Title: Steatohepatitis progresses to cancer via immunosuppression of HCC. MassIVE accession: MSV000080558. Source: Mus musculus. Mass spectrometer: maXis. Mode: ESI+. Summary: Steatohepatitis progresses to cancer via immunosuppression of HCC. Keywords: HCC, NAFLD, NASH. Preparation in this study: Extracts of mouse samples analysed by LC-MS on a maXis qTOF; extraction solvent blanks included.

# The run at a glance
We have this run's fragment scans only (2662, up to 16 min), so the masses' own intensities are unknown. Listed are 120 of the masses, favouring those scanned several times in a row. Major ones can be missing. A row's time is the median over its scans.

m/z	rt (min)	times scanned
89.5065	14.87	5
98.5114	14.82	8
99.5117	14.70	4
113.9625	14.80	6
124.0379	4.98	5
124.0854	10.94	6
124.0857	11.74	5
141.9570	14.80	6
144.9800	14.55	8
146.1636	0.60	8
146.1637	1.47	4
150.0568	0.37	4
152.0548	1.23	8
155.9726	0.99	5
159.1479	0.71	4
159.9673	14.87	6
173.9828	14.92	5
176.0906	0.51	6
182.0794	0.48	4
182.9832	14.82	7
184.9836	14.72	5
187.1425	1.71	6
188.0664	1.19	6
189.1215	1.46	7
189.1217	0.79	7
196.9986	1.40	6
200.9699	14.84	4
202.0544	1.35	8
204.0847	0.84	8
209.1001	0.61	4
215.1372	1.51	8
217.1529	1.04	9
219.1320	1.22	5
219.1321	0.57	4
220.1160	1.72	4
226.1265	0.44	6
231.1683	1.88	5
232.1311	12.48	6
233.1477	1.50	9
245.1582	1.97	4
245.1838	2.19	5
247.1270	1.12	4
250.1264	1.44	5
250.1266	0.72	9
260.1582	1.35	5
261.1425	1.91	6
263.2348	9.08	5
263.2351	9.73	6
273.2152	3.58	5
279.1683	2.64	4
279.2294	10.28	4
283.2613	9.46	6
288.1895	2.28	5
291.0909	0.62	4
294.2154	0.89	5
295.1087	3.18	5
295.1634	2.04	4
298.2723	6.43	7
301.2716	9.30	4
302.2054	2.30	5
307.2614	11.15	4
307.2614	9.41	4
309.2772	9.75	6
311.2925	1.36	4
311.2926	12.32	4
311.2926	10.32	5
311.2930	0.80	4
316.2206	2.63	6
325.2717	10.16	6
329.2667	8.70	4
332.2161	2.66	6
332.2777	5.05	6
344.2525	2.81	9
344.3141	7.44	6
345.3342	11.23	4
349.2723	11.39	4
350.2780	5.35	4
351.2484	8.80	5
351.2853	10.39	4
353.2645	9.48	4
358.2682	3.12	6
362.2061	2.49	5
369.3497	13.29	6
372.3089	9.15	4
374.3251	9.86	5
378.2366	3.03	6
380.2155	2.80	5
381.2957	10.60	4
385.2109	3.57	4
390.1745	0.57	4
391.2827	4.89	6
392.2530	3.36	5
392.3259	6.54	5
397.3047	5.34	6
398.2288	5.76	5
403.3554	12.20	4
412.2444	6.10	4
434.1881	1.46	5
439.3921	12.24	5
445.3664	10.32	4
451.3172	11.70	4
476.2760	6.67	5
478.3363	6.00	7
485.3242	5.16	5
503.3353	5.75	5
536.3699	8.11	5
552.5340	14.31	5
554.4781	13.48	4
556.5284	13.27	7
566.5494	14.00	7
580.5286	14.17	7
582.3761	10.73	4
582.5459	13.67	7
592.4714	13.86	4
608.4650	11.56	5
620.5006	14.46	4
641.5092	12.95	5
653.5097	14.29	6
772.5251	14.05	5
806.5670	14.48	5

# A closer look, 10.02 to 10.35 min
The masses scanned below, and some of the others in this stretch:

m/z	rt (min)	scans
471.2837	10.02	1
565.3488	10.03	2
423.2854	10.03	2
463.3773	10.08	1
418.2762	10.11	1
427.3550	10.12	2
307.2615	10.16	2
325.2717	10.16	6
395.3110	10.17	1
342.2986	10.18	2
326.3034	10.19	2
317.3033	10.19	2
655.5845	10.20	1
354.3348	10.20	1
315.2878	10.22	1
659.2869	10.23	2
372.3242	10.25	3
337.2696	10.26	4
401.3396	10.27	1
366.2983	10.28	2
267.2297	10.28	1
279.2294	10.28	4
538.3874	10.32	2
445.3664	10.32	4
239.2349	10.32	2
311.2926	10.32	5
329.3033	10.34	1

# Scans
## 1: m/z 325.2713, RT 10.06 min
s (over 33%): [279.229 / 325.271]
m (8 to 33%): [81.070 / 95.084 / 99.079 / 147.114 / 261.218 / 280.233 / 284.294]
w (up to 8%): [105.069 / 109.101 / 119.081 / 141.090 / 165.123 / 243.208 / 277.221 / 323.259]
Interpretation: Fragment formulas: 279.229 C18H31O2+, 147.114 C11H15+, 99.079 C6H11O+. Ion formula C20H37O3+; adduct and structure open. Estimated probability 1.00.

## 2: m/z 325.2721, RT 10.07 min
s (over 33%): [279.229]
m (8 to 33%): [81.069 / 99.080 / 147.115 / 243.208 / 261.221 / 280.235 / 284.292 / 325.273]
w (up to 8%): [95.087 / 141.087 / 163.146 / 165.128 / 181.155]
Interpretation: Peaks explained: 279.229 C18H31O2+, 99.080 C6H11O+. Ion formula C20H37O3+; adduct and structure open. Estimated probability 1.00.

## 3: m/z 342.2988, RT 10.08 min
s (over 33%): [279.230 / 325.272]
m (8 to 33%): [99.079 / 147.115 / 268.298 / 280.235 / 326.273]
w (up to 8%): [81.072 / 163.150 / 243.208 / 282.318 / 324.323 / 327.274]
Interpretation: Mass differences fit NH3 to 325.272, C2H2O3 to 268.298. Fragments: 325.272 C20H37O3+, 279.230 C18H31O2+, 268.298 C18H38N+. Tentatively the lipid FA 18:2;O ethyl ester (C20H36O3, [M+NH4]+). Estimated probability 0.58.

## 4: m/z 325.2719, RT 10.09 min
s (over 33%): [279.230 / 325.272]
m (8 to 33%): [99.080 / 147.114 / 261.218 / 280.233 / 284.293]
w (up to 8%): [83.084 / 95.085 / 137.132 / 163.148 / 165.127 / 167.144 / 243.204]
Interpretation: Appears at about the same time as scan 3, and the two masses fit one molecule, C20H36O3, as [M+NH4]+ there and [M+H]+ here. That would make the ion C20H37O3+.

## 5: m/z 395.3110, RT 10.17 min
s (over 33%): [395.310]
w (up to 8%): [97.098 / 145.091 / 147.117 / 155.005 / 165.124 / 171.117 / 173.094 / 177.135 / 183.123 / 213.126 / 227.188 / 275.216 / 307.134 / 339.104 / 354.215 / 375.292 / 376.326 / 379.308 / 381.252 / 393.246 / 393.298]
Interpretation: Unknown.

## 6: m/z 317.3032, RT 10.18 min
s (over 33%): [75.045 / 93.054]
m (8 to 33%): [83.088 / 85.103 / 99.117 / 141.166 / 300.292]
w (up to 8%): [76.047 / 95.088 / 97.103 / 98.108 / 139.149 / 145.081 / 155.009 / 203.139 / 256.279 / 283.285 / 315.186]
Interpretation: Likely formula C19H40O3 ([M+H]+, ion C19H41O3+). This scan alone may not settle the call. Estimated probability 0.80.

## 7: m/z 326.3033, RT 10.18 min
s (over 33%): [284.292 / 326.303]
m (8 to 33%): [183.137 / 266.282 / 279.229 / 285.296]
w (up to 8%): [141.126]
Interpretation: Peaks explained: 284.292 C18H38NO+, 266.282 C18H36N+, 183.137 C11H19O2+, 141.126 C9H17O+. Ion formula C20H40NO2+; adduct and structure open. Estimated probability 0.99.

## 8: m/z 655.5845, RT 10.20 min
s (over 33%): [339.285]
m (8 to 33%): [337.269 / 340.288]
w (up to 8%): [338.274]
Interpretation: Comes out with scan 6, and the two masses fit one molecule, C19H40O3, as [M+H]+ there and [2M+Na]+ here. That would make the ion C38H80NaO6+.

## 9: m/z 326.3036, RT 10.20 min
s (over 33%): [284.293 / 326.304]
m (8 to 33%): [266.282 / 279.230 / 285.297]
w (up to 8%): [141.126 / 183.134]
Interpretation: Peaks explained: 284.293 C18H38NO+, 266.282 C18H36N+, 141.126 C9H17O+. Ion formula C20H40NO2+; adduct and structure open. Estimated probability 0.99.

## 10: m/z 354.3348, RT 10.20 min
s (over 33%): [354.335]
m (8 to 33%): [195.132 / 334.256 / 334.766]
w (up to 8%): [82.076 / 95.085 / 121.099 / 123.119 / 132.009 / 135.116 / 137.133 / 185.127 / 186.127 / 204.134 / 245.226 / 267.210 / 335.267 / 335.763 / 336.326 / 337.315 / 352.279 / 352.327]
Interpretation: Mass differences fit H2O to 336.326. Low-mass fragments fit 137.133 C10H17+, 135.116 C10H15+, 95.085 C7H11+.

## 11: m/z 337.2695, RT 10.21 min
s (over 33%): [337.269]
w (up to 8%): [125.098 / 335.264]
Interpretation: Ion formula probably C19H38NaO3+. This ion alone may not settle the call.

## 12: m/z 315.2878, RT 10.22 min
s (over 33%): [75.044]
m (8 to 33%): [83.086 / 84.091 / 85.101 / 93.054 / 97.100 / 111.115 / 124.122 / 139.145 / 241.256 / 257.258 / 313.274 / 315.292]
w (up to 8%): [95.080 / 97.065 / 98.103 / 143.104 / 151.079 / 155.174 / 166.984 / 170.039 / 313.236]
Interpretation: Fragments: 97.100 C7H13+, 93.054 C3H9O3+, 75.044 C3H7O2+. Likely formula C19H38O3 ([M+H]+, ion C19H39O3+). Estimated probability 0.78.

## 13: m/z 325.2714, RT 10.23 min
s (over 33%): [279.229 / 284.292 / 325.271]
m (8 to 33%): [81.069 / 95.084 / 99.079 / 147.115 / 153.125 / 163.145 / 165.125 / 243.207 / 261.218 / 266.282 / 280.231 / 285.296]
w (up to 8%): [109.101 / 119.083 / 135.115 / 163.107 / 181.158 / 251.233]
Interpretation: Elutes with scan 3, and together they fit one molecule, C20H36O3, as [M+NH4]+ there and [M+H]+ here. Mass differences fit C2H6O to 279.229. Fragments: 279.229 C18H31O2+, 147.115 C11H15+, 99.079 C6H11O+. Tentatively the lipid FA 20:2;O (C20H36O3, [M+H]+). Estimated probability 0.57.

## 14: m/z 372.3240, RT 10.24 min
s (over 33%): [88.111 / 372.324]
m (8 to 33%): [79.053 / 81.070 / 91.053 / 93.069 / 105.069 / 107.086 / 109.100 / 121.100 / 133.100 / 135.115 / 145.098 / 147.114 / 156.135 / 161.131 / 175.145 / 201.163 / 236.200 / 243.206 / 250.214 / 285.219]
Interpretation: Assigned product ions: 243.206 C18H27+, 109.100 C8H13+, 107.086 C8H11+, 105.069 C8H9+, 93.069 C7H9+, 88.111 C5H14N+. Level 3: C25H41NO | [M+H]+ | *NCCCCC with * = one 20:5 acyl chain or isomer. Double-bond position and branching are not determined.

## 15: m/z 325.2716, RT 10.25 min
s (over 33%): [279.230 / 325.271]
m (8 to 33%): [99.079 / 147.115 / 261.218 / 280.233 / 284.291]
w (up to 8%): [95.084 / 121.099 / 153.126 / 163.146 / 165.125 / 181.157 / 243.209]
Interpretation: Appears at about the same time as scan 3, and together they fit one molecule, C20H36O3, as [M+NH4]+ there and [M+H]+ here. So this ion is probably C20H37O3+.

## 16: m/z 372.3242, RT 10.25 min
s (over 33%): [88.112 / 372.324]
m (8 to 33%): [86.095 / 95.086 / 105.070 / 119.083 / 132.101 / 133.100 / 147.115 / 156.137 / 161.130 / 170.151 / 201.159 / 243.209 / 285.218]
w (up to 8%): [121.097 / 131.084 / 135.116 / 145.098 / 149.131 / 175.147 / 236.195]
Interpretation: Likely amylamine-C20:5, CCC=CCC=CCC=CCC=CCC=CCCCC(=O)NCCCCC or a close isomer (C25H41NO, [M+H]+). This scan alone may not settle the call. Estimated probability 0.70.
Chance of each structure for C25H41NO [M+H]+: amylamine-C20:5, CCC=CCC=CCC=CCC=CCC=CCCCC(=O)NCCCCC (35%); other (65%)

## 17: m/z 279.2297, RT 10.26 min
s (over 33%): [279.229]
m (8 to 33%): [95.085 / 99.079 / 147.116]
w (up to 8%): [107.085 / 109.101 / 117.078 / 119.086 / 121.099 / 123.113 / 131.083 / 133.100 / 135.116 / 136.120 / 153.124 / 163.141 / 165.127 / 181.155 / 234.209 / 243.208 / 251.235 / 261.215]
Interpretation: Fragments: 99.079 C6H11O+, 95.085 C7H11+. Ion formula C18H31O2+; adduct and structure open. Possibly formed in the source. Estimated probability 0.99.

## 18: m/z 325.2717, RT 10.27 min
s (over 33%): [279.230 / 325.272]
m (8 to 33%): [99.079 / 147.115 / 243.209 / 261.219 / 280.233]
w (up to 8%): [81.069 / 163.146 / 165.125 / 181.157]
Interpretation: Elutes with scan 3, and together they fit one molecule, C20H36O3, as [M+NH4]+ there and [M+H]+ here. That would make the ion C20H37O3+.

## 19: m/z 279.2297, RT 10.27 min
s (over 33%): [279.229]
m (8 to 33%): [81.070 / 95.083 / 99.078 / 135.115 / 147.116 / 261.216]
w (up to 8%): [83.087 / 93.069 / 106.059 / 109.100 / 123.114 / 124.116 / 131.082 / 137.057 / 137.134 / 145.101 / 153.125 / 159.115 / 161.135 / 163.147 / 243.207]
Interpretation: Fragment formulas: 261.216 C18H29O+, 147.116 C11H15+, 135.115 C10H15+, 99.078 C6H11O+, 95.083 C7H11+, 81.070 C6H9+. Ion formula C18H31O2+; adduct and structure open. Possibly formed in the source. Estimated probability 1.00.

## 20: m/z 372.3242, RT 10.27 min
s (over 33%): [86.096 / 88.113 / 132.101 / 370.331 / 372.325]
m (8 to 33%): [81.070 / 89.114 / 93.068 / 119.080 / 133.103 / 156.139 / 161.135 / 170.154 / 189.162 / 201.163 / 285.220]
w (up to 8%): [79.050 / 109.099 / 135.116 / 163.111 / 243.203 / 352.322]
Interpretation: Ion formula C25H42NO+; adduct and structure open. This scan alone may not settle the call.

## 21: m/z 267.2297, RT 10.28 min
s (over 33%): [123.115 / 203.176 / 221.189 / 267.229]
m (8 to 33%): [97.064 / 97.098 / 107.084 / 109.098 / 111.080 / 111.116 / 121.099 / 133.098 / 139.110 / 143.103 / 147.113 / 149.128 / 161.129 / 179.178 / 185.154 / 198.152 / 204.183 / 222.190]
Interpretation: Mass differences fit C2H6O to 221.189. Fragment formulas: 221.189 C15H25O+, 203.176 C15H23+, 123.115 C9H15+, 111.116 C8H15+. Tentatively the lipid FA 15:2 ethyl ester (C17H30O2, [M+H]+). Estimated probability 0.65.

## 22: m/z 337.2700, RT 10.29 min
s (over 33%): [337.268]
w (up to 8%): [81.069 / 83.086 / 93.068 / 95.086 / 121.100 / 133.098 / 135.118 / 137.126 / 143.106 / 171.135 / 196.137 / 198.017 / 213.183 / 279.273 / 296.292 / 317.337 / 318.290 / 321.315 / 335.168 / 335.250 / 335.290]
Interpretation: Appears at about the same time as scan 12, and together they fit one molecule, C19H38O3, as [M+H]+ there and [M+Na]+ here. The ion is then C19H38NaO3+.

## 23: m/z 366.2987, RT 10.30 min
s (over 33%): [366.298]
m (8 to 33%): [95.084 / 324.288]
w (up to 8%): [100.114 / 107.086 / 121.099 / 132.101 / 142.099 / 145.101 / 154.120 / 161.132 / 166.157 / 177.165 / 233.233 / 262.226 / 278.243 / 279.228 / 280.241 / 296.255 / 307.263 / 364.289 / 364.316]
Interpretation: Mass differences fit C2H2O to 324.288. Assigned ions: 324.288 C20H38NO2+, 132.101 C6H14NO2+, 95.084 C7H11+. Ion formula probably C22H40NO3+. Estimated probability 0.62.

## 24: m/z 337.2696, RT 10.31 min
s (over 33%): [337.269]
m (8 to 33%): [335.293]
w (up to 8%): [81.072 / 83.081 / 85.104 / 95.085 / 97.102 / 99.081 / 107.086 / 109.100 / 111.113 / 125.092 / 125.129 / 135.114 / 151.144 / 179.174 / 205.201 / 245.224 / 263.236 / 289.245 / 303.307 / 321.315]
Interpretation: Appears at about the same time as scan 12, and together they fit one molecule, C19H38O3, as [M+H]+ there and [M+Na]+ here. Without that clue: Low-mass fragments fit 107.086 C8H11+, 95.085 C7H11+.

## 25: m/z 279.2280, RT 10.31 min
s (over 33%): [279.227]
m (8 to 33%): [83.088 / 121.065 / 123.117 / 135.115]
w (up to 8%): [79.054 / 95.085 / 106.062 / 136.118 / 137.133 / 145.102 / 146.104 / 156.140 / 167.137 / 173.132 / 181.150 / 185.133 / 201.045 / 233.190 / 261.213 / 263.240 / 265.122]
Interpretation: Ion formula C18H31O2+; adduct and structure open. This scan alone may not settle the call.

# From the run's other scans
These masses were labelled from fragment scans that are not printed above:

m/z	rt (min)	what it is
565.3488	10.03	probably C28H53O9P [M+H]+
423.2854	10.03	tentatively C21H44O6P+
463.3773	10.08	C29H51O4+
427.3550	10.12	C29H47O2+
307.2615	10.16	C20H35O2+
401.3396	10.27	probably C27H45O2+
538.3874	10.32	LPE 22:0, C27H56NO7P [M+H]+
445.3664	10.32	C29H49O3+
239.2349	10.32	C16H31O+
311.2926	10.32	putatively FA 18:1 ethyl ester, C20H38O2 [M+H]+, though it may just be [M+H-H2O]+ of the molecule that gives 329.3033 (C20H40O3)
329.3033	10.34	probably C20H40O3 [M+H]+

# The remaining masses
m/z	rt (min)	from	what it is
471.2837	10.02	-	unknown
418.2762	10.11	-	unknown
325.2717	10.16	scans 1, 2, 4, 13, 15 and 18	tentatively FA 20:2;O, C20H36O3 [M+H]+
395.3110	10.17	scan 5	unknown
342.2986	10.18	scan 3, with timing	probably [M+NH4]+ of the molecule that gives 325.2717 (tentatively FA 20:2;O)
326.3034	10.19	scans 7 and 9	C20H40NO2+
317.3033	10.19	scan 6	probably C19H40O3 [M+H]+
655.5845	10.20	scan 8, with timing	probably [2M+Na]+ of the molecule that gives 317.3033 (C19H40O3)
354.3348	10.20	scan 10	unknown
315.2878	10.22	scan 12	probably C19H38O3 [M+H]+
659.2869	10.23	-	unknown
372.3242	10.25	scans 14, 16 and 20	likely amylamine-C20:5 or an isomer, C25H41NO [M+H]+
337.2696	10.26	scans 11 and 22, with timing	probably [M+Na]+ of the molecule that gives 315.2878 (C19H38O3)
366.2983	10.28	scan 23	tentatively C22H40NO3+
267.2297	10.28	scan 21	tentatively FA 15:2 ethyl ester, C17H30O2 [M+H]+
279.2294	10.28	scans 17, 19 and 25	C18H31O2+

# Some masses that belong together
- At 10.16 min, 2 masses probably come from one molecule, tentatively FA 20:2;O (C20H36O3): 325.2717 [M+H]+ and 342.2986 [M+NH4]+.
- At 10.19 min, 2 masses probably come from one molecule, C19H40O3: 317.3033 [M+H]+ and 655.5845 [2M+Na]+.
- At 10.22 min, 2 masses probably come from one molecule, C19H38O3: 315.2878 [M+H]+ and 337.2696 [M+Na]+.